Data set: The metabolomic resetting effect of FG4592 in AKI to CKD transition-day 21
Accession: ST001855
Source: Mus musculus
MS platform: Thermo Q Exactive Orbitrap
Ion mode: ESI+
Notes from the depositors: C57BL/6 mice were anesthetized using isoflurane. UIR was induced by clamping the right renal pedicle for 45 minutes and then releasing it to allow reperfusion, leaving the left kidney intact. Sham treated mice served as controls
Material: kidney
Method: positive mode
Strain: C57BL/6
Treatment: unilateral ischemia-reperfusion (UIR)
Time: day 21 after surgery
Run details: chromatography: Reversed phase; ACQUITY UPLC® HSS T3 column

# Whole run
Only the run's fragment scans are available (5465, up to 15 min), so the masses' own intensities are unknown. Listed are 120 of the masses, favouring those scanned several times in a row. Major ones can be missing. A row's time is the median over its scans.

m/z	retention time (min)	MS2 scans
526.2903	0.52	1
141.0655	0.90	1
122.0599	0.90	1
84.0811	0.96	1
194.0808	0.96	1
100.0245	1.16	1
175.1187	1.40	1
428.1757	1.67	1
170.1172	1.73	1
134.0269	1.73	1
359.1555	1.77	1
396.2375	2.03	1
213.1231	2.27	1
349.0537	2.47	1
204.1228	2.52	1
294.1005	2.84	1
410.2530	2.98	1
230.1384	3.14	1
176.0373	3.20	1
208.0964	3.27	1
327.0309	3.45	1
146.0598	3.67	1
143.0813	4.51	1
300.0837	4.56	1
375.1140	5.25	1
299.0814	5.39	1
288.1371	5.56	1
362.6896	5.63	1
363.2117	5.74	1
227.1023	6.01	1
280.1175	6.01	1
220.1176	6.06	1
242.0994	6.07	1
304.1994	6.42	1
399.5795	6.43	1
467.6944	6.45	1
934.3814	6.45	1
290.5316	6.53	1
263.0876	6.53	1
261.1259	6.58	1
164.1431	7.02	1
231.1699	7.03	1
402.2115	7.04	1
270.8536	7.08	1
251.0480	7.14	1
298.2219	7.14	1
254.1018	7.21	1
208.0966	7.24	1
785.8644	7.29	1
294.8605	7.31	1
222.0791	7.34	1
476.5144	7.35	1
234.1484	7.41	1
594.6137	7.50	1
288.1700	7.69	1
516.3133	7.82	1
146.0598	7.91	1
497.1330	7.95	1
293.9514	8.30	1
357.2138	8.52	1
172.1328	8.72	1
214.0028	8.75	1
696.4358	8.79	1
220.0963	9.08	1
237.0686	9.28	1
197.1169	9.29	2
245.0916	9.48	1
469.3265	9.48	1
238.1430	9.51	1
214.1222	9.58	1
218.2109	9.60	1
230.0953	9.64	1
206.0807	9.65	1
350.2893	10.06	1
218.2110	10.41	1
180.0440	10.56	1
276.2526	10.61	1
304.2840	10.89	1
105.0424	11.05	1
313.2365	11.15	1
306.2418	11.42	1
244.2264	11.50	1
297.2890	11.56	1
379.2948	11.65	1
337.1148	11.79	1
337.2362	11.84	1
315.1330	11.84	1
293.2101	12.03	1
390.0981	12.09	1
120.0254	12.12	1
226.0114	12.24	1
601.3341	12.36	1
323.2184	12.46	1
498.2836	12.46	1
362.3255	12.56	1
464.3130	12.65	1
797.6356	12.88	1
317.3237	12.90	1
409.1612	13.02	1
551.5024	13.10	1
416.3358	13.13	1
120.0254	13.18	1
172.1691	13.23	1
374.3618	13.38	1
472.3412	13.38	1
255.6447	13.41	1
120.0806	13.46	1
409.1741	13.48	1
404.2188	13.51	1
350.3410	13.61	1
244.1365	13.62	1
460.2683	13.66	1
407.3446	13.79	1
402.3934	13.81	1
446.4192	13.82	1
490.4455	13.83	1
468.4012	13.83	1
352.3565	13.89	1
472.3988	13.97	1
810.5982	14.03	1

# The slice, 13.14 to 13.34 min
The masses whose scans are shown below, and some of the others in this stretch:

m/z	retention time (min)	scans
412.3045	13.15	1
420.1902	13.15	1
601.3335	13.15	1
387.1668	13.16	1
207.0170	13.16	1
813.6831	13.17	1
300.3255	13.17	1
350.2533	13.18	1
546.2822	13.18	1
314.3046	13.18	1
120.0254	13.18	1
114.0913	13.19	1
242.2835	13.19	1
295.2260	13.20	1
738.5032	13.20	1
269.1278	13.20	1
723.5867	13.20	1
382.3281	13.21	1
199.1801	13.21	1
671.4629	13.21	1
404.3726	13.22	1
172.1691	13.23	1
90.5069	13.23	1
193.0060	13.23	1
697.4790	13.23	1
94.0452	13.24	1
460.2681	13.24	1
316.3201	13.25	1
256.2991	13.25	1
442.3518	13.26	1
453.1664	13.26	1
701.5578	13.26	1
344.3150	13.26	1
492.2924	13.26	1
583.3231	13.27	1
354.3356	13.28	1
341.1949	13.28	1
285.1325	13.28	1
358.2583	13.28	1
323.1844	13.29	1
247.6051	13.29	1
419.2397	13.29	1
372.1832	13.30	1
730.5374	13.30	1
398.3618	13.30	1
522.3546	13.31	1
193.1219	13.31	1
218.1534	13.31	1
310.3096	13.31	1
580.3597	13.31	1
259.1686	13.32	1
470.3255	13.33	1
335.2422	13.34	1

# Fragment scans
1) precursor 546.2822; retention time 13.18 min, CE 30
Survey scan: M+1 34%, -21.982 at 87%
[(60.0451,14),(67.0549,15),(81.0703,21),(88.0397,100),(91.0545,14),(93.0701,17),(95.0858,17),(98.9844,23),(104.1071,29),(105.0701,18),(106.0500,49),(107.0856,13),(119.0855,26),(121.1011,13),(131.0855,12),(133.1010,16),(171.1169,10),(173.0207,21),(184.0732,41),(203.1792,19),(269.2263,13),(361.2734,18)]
Tentatively the lipid LPS 20:4 (C26H44NO9P, [M+H]+).
Annotated peaks: m/z 60.0451 C2H6NO+; m/z 67.0549 C5H7+; m/z 81.0703 C6H9+; m/z 88.0397 C3H6NO2+; m/z 91.0545 C7H7+; m/z 93.0701 C7H9+; m/z 95.0858 C7H11+; m/z 98.9844 H4O4P+; m/z 104.1071 C5H14NO+; m/z 105.0701 C8H9+; m/z 106.0500 C3H8NO3+; m/z 107.0856 C8H11+; m/z 119.0855 C9H11+; m/z 121.1011 C9H13+; m/z 131.0855 C10H11+; m/z 133.1010 C10H13+; m/z 171.1169 C13H15+; m/z 173.0207 C3H10O6P+; m/z 184.0732 C5H15NO4P+; m/z 203.1792 C15H23+; m/z 269.2263 C20H29+; m/z 361.2734 C23H37O3+

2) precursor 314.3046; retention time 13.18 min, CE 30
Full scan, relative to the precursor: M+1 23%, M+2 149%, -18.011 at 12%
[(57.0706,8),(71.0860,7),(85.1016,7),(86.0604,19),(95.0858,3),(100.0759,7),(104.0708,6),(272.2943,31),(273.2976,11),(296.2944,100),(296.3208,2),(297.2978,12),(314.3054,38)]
Ion C19H40NO2+, likely [M+H]+ of C19H39NO2; structure open.
Annotated peaks: m/z 57.0706 C4H9+; m/z 71.0860 C5H11+; m/z 85.1016 C6H13+; m/z 86.0604 C4H8NO+; m/z 100.0759 C5H10NO+; m/z 104.0708 C4H10NO2+; m/z 272.2943 C17H38NO+; m/z 296.2944 C19H38NO+; m/z 314.3054 precursor

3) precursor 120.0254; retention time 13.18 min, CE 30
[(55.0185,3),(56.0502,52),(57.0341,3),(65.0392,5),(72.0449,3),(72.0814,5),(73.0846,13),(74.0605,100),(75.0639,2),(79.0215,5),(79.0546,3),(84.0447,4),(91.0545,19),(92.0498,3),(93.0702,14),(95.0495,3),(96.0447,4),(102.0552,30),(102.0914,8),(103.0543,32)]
No confident match or formula. The spectrum may be mixed.

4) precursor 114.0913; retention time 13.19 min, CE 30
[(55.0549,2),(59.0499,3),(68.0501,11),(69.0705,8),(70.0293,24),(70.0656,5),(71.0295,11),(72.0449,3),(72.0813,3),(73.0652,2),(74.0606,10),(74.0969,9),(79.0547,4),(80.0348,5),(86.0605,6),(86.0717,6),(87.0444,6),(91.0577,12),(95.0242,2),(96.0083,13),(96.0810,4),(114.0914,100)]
Ion C6H12NO+, likely [M+H]+ of C6H11NO; structure open. The spectrum may be mixed.
Annotated peaks: m/z 55.0549 C4H7+; m/z 59.0499 C3H7O+; m/z 68.0501 C4H6N+; m/z 69.0705 C5H9+; m/z 70.0293 C3H4NO+; m/z 70.0656 C4H8N+; m/z 72.0449 C3H6NO+; m/z 72.0813 C4H10N+; m/z 73.0652 C4H9O+; m/z 74.0606 C3H8NO+; m/z 79.0547 C6H7+; m/z 86.0605 C4H8NO+; m/z 96.0810 C6H10N+; m/z 114.0914 precursor
Candidates for C6H11NO [M+H]+, with the chance of each: Caprolactam, OC1=NCCCCC1: 22%; 2-hydroxyhexanenitrile, CCCCC(O)C#N: 4%; something else: 74%

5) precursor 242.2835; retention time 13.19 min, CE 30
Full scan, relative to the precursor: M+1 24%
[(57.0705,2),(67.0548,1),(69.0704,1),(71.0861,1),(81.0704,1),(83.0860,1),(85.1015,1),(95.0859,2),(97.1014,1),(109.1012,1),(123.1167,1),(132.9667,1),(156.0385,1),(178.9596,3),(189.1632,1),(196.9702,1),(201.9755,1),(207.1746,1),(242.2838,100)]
Ion formula probably C16H36N+.

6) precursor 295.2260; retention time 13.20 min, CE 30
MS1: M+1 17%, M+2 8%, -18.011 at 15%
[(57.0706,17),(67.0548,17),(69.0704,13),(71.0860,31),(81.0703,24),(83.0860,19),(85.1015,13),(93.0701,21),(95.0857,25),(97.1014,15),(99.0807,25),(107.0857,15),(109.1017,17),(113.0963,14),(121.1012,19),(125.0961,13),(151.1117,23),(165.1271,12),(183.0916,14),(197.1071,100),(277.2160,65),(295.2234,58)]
Precursor loses H2O to 277.2160. Low-mass fragments fit 151.1117 C10H15O+, 125.0961 C8H13O+, 121.1012 C9H13+, 113.0963 C7H13O+, 109.1017 C8H13+, 107.0857 C8H11+, 99.0807 C6H11O+, 97.1014 C7H13+, 95.0857 C7H11+, 93.0701 C7H9+, 85.1015 C6H13+, 83.0860 C6H11+, 81.0703 C6H9+, 71.0860 C5H11+, 69.0704 C5H9+, 67.0548 C5H7+.

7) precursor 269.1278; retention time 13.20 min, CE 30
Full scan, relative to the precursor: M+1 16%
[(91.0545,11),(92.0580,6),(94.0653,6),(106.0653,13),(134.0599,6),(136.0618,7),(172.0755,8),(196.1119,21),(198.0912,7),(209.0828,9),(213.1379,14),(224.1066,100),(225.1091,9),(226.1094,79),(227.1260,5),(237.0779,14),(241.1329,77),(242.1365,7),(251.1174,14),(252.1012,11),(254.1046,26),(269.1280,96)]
Ion C16H17N2O2+, likely [M+H]+ of C16H16N2O2; structure open.
Annotated peaks: m/z 91.0545 C7H7+; m/z 94.0653 C6H8N+; m/z 106.0653 C7H8N+; m/z 134.0599 C8H8NO+; m/z 172.0755 C11H10NO+; m/z 196.1119 C14H14N+; m/z 198.0912 C13H12NO+; m/z 224.1066 C15H14NO+; m/z 226.1094 C14H14N2O+•; m/z 237.0779 C15H11NO2+•; m/z 241.1329 C15H17N2O+; m/z 251.1174 C16H15N2O+; m/z 252.1012 C16H14NO2+; m/z 254.1046 C15H14N2O2+•; m/z 269.1280 precursor

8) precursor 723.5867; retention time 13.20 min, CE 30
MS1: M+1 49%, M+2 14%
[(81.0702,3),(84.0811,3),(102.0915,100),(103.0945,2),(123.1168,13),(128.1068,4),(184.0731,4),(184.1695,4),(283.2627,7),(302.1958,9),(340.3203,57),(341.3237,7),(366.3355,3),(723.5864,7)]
Ion formula probably C42H79N2O7+.
Annotated peaks: m/z 102.0915 C5H12NO+; m/z 123.1168 C9H15+; m/z 128.1068 C7H14NO+; m/z 283.2627 C18H35O2+; m/z 302.1958 C15H28NO5+; m/z 340.3203 C21H42NO2+; m/z 723.5864 precursor

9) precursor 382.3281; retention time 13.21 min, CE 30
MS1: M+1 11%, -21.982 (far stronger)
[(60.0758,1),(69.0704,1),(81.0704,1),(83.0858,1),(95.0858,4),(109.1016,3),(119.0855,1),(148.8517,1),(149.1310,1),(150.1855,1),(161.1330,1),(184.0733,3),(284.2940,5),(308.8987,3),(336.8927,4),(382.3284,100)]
Low-mass fragments fit 161.1330 C12H17+, 119.0855 C9H11+, 109.1016 C8H13+, 95.0858 C7H11+, 83.0858 C6H11+, 81.0704 C6H9+, 69.0704 C5H9+.

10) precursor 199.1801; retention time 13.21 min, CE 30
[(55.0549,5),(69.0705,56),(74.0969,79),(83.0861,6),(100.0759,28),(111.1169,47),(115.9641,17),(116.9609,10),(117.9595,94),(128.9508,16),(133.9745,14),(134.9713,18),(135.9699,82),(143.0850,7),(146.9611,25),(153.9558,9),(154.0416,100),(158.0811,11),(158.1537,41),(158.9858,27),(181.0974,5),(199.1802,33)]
Ion formula probably C11H23N2O+. Another ion of the same compound would help confirm this. Much of the strong signal is not assigned to this ion.

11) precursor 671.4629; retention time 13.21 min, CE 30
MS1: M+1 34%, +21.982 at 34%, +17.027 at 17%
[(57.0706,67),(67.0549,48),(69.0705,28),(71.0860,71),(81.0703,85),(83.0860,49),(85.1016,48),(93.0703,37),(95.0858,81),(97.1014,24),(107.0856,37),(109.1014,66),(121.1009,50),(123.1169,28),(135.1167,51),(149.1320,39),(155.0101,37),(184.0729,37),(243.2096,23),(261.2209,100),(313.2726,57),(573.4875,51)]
Candidate ion formulas, none certain: C37H68O8P+, score 0.88. Top candidate: [M+H]+ of C37H67O8P. Under C37H68O8P+: fragment formulas: 573.4875 C37H65O4+, 261.2209 C18H29O+, 155.0101 C3H8O5P+, 149.1320 C11H17+, 135.1167 C10H15+, 123.1169 C9H15+, 121.1009 C9H13+, 109.1014 C8H13+, 107.0856 C8H11+, 97.1014 C7H13+, 95.0858 C7H11+, 93.0703 C7H9+, 85.1016 C6H13+, 83.0860 C6H11+, 81.0703 C6H9+, 71.0860 C5H11+, 69.0705 C5H9+, 67.0549 C5H7+, 57.0706 C4H9+. Precursor loses H3PO4 to 573.4875.

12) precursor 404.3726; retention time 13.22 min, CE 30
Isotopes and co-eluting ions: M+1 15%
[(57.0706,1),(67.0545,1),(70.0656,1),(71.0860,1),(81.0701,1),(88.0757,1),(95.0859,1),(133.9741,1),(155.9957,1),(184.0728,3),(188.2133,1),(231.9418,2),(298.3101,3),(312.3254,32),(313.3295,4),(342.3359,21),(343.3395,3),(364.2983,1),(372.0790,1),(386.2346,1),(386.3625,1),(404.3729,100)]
Ion formula C23H50NO4+; adduct and structure open.
Annotated peaks: m/z 81.0701 C6H9+; m/z 298.3101 C19H40NO+; m/z 312.3254 C20H42NO+; m/z 342.3359 C21H44NO2+; m/z 404.3729 precursor

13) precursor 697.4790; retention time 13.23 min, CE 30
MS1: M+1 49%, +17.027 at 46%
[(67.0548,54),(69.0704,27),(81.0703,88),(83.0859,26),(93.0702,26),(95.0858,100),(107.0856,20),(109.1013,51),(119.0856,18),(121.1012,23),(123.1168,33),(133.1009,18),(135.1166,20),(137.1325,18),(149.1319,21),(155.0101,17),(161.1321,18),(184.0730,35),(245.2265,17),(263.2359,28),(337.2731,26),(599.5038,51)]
Best formula C39H69O8P as [M+H]+; not identified further.
Annotated peaks: m/z 67.0548 C5H7+; m/z 69.0704 C5H9+; m/z 81.0703 C6H9+; m/z 83.0859 C6H11+; m/z 93.0702 C7H9+; m/z 95.0858 C7H11+; m/z 107.0856 C8H11+; m/z 109.1013 C8H13+; m/z 119.0856 C9H11+; m/z 121.1012 C9H13+; m/z 123.1168 C9H15+; m/z 133.1009 C10H13+; m/z 135.1166 C10H15+; m/z 137.1325 C10H17+; m/z 149.1319 C11H17+; m/z 155.0101 C3H8O5P+; m/z 161.1321 C12H17+; m/z 245.2265 C18H29+; m/z 337.2731 C21H37O3+; m/z 599.5038 C39H67O4+

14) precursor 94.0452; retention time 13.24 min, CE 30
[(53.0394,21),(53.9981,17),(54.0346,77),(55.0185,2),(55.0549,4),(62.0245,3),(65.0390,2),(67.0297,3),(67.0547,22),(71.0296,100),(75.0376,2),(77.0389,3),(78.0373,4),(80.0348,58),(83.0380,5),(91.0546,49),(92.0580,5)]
No annotation.

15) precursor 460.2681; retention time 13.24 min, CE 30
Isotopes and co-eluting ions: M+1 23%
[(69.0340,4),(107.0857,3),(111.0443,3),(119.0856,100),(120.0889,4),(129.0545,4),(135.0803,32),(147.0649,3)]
Formula only (level 4): ion C26H38NO6+; adduct uncertain.
Annotated peaks: m/z 69.0340 C4H5O+; m/z 119.0856 C9H11+; m/z 129.0545 C6H9O3+; m/z 135.0803 C9H11O+

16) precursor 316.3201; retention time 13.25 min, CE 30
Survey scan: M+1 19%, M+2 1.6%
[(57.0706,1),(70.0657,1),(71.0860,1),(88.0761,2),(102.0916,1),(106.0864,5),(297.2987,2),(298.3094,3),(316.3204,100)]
Ion formula C19H42NO2+; adduct and structure open.
Annotated peaks: m/z 57.0706 C4H9+; m/z 71.0860 C5H11+; m/z 316.3204 precursor

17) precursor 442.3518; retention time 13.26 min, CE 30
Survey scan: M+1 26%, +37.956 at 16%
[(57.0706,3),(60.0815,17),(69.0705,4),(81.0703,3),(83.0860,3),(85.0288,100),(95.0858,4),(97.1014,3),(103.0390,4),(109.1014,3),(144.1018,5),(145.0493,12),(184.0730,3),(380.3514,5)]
Lipid: CAR 18:1;O (C25H47NO5, [M+H]+). Only the carbons, unsaturation and extra oxygens of the chain are known.
Annotated peaks: m/z 60.0815 C3H10N+; m/z 85.0288 C4H5O2+; m/z 95.0858 C7H11+; m/z 103.0390 C4H7O3+; m/z 144.1018 C7H14NO2+; m/z 145.0493 C6H9O4+; m/z 380.3514 C24H46NO2+

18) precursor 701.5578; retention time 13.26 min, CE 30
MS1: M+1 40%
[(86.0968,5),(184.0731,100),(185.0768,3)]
Level 3: SM 34:2;O2 | C39H77N2O6P | [M+H]+. Only the total of carbons and double bonds is known.
Annotated peaks: m/z 86.0968 C5H12N+; m/z 184.0731 C5H15NO4P+

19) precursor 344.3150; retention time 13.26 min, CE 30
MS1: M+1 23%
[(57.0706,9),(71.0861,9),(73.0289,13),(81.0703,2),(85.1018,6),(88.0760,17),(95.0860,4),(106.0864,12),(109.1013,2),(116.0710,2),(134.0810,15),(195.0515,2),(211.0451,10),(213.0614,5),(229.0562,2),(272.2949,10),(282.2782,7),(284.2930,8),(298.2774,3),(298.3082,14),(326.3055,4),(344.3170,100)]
Ion formula C20H42NO3+; adduct and structure open.
Annotated peaks: m/z 57.0706 C4H9+; m/z 71.0861 C5H11+; m/z 73.0289 C3H5O2+; m/z 81.0703 C6H9+; m/z 85.1018 C6H13+; m/z 88.0760 C4H10NO+; m/z 95.0860 C7H11+; m/z 106.0864 C4H12NO2+; m/z 109.1013 C8H13+; m/z 116.0710 C5H10NO2+; m/z 134.0810 C5H12NO3+; m/z 272.2949 C17H38NO+; m/z 326.3055 C20H40NO2+; m/z 344.3170 precursor

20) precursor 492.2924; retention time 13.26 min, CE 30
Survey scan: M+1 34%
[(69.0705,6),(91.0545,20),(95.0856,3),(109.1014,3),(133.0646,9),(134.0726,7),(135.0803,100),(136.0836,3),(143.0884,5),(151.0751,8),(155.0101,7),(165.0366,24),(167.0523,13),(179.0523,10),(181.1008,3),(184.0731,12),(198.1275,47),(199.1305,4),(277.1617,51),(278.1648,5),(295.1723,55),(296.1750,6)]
Ion formula probably C31H42NO2S+.
Annotated peaks: m/z 69.0705 C5H9+; m/z 91.0545 C7H7+; m/z 133.0646 C9H9O+; m/z 135.0803 C9H11O+; m/z 143.0884 C8H15S+; m/z 151.0751 C9H11O2+; m/z 165.0366 C9H9OS+; m/z 167.0523 C9H11OS+; m/z 179.0523 C10H11OS+; m/z 198.1275 C14H16N+; m/z 277.1617 C17H25OS+; m/z 295.1723 C17H27O2S+

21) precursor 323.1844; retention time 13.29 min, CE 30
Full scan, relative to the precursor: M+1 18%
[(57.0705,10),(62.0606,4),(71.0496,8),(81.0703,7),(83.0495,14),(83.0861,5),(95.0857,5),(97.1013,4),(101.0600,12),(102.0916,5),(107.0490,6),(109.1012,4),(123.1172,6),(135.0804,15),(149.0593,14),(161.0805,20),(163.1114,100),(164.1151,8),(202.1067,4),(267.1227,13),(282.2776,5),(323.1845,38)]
Ion formula probably C18H27O5+. Another ion of the same compound would help confirm this.
Annotated peaks: m/z 57.0705 C4H9+; m/z 71.0496 C4H7O+; m/z 81.0703 C6H9+; m/z 83.0495 C5H7O+; m/z 83.0861 C6H11+; m/z 95.0857 C7H11+; m/z 101.0600 C5H9O2+; m/z 107.0490 C7H7O+; m/z 109.1012 C8H13+; m/z 123.1172 C9H15+; m/z 135.0804 C9H11O+; m/z 149.0593 C9H9O2+; m/z 161.0805 C7H13O4+; m/z 163.1114 C11H15O+; m/z 267.1227 C14H19O5+; m/z 323.1845 precursor

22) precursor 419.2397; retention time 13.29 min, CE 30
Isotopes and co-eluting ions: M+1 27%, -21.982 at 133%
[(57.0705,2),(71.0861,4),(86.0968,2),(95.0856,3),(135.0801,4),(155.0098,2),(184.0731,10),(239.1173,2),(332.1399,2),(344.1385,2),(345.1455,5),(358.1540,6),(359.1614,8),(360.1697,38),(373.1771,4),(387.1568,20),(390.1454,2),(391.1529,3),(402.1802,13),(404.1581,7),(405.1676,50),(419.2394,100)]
Low-mass fragments fit 95.0856 C7H11+, 71.0861 C5H11+.

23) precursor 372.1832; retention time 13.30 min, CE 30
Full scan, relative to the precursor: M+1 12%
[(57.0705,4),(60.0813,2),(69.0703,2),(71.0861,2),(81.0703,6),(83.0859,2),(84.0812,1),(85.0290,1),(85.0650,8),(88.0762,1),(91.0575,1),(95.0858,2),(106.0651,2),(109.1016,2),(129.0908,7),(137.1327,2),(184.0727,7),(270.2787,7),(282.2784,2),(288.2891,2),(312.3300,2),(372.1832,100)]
Candidate ion formulas, none certain: C18H30NO5S+, score 0.69. Under C18H30NO5S+: assigned ions: 137.1327 C10H17+, 129.0908 C7H13O2+, 109.1016 C8H13+, 106.0651 C7H8N+, 95.0858 C7H11+, 91.0575 C4H11S+, 88.0762 C4H10NO+, 85.0650 C5H9O+, 85.0290 C4H5O2+, 84.0812 C5H10N+, 83.0859 C6H11+, 81.0703 C6H9+, 71.0861 C5H11+, 69.0703 C5H9+, 60.0813 C3H10N+, 57.0705 C4H9+.

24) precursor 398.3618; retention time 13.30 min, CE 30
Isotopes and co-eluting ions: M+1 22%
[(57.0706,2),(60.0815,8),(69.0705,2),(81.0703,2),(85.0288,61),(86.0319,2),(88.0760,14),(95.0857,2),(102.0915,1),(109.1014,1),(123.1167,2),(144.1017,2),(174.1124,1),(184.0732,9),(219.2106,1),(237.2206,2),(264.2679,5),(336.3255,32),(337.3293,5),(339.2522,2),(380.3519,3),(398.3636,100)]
Ion formula probably C24H48NO3+.
Annotated peaks: m/z 60.0815 C3H10N+; m/z 85.0288 C4H5O2+; m/z 88.0760 C4H10NO+; m/z 336.3255 C22H42NO+; m/z 380.3519 C24H46NO2+; m/z 398.3636 precursor

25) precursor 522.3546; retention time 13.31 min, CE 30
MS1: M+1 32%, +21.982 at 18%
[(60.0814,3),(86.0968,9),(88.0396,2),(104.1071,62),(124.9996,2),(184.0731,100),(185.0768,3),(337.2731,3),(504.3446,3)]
Level 3: LPC 18:1 | C26H52NO7P | [M+H]+. The chain is known only by its carbons and double bonds.
Annotated peaks: m/z 86.0968 C5H12N+; m/z 104.1071 C5H14NO+; m/z 184.0731 C5H15NO4P+

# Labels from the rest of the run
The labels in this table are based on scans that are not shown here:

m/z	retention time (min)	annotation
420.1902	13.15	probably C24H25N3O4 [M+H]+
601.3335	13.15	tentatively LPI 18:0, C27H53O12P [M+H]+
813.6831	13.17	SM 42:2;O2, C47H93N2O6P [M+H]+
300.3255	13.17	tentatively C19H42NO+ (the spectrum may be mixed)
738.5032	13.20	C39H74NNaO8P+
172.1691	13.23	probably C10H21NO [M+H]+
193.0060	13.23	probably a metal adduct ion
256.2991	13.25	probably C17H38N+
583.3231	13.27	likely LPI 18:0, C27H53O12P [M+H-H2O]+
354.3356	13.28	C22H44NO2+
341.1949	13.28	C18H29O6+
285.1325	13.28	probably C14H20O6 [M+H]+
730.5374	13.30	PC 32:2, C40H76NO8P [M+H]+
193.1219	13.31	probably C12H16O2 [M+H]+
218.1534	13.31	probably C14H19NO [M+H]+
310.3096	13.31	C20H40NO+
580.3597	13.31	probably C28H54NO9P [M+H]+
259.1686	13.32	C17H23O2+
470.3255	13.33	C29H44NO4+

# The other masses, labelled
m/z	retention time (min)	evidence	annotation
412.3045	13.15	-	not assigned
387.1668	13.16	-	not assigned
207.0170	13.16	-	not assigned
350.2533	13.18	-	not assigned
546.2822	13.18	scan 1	tentatively LPS 20:4, C26H44NO9P [M+H]+
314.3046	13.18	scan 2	probably C19H39NO2 [M+H]+
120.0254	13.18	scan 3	not assigned
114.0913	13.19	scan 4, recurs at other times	probably C6H11NO [M+H]+ (the spectrum may be mixed) (perhaps background, or a peak's tail)
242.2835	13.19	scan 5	tentatively C16H36N+
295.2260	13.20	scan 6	not assigned
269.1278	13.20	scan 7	probably C16H16N2O2 [M+H]+
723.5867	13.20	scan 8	tentatively C42H79N2O7+
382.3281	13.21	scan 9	not assigned
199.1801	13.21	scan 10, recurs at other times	tentatively C11H23N2O+ (the spectrum may be mixed) (perhaps background, or a peak's tail)
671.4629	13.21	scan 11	not assigned
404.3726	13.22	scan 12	C23H50NO4+
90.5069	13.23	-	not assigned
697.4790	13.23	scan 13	probably C39H69O8P [M+H]+
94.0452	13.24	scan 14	not assigned
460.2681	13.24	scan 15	C26H38NO6+
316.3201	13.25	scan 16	C19H42NO2+
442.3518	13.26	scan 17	CAR 18:1;O, C25H47NO5 [M+H]+
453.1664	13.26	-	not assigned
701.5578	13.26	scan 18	SM 34:2;O2, C39H77N2O6P [M+H]+
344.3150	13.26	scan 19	C20H42NO3+
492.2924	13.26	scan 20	tentatively C31H42NO2S+
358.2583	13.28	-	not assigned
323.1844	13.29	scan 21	tentatively C18H27O5+
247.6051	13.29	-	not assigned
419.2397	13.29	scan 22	not assigned
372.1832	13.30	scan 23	not assigned
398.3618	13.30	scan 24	tentatively C24H48NO3+
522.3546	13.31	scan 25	LPC 18:1, C26H52NO7P [M+H]+
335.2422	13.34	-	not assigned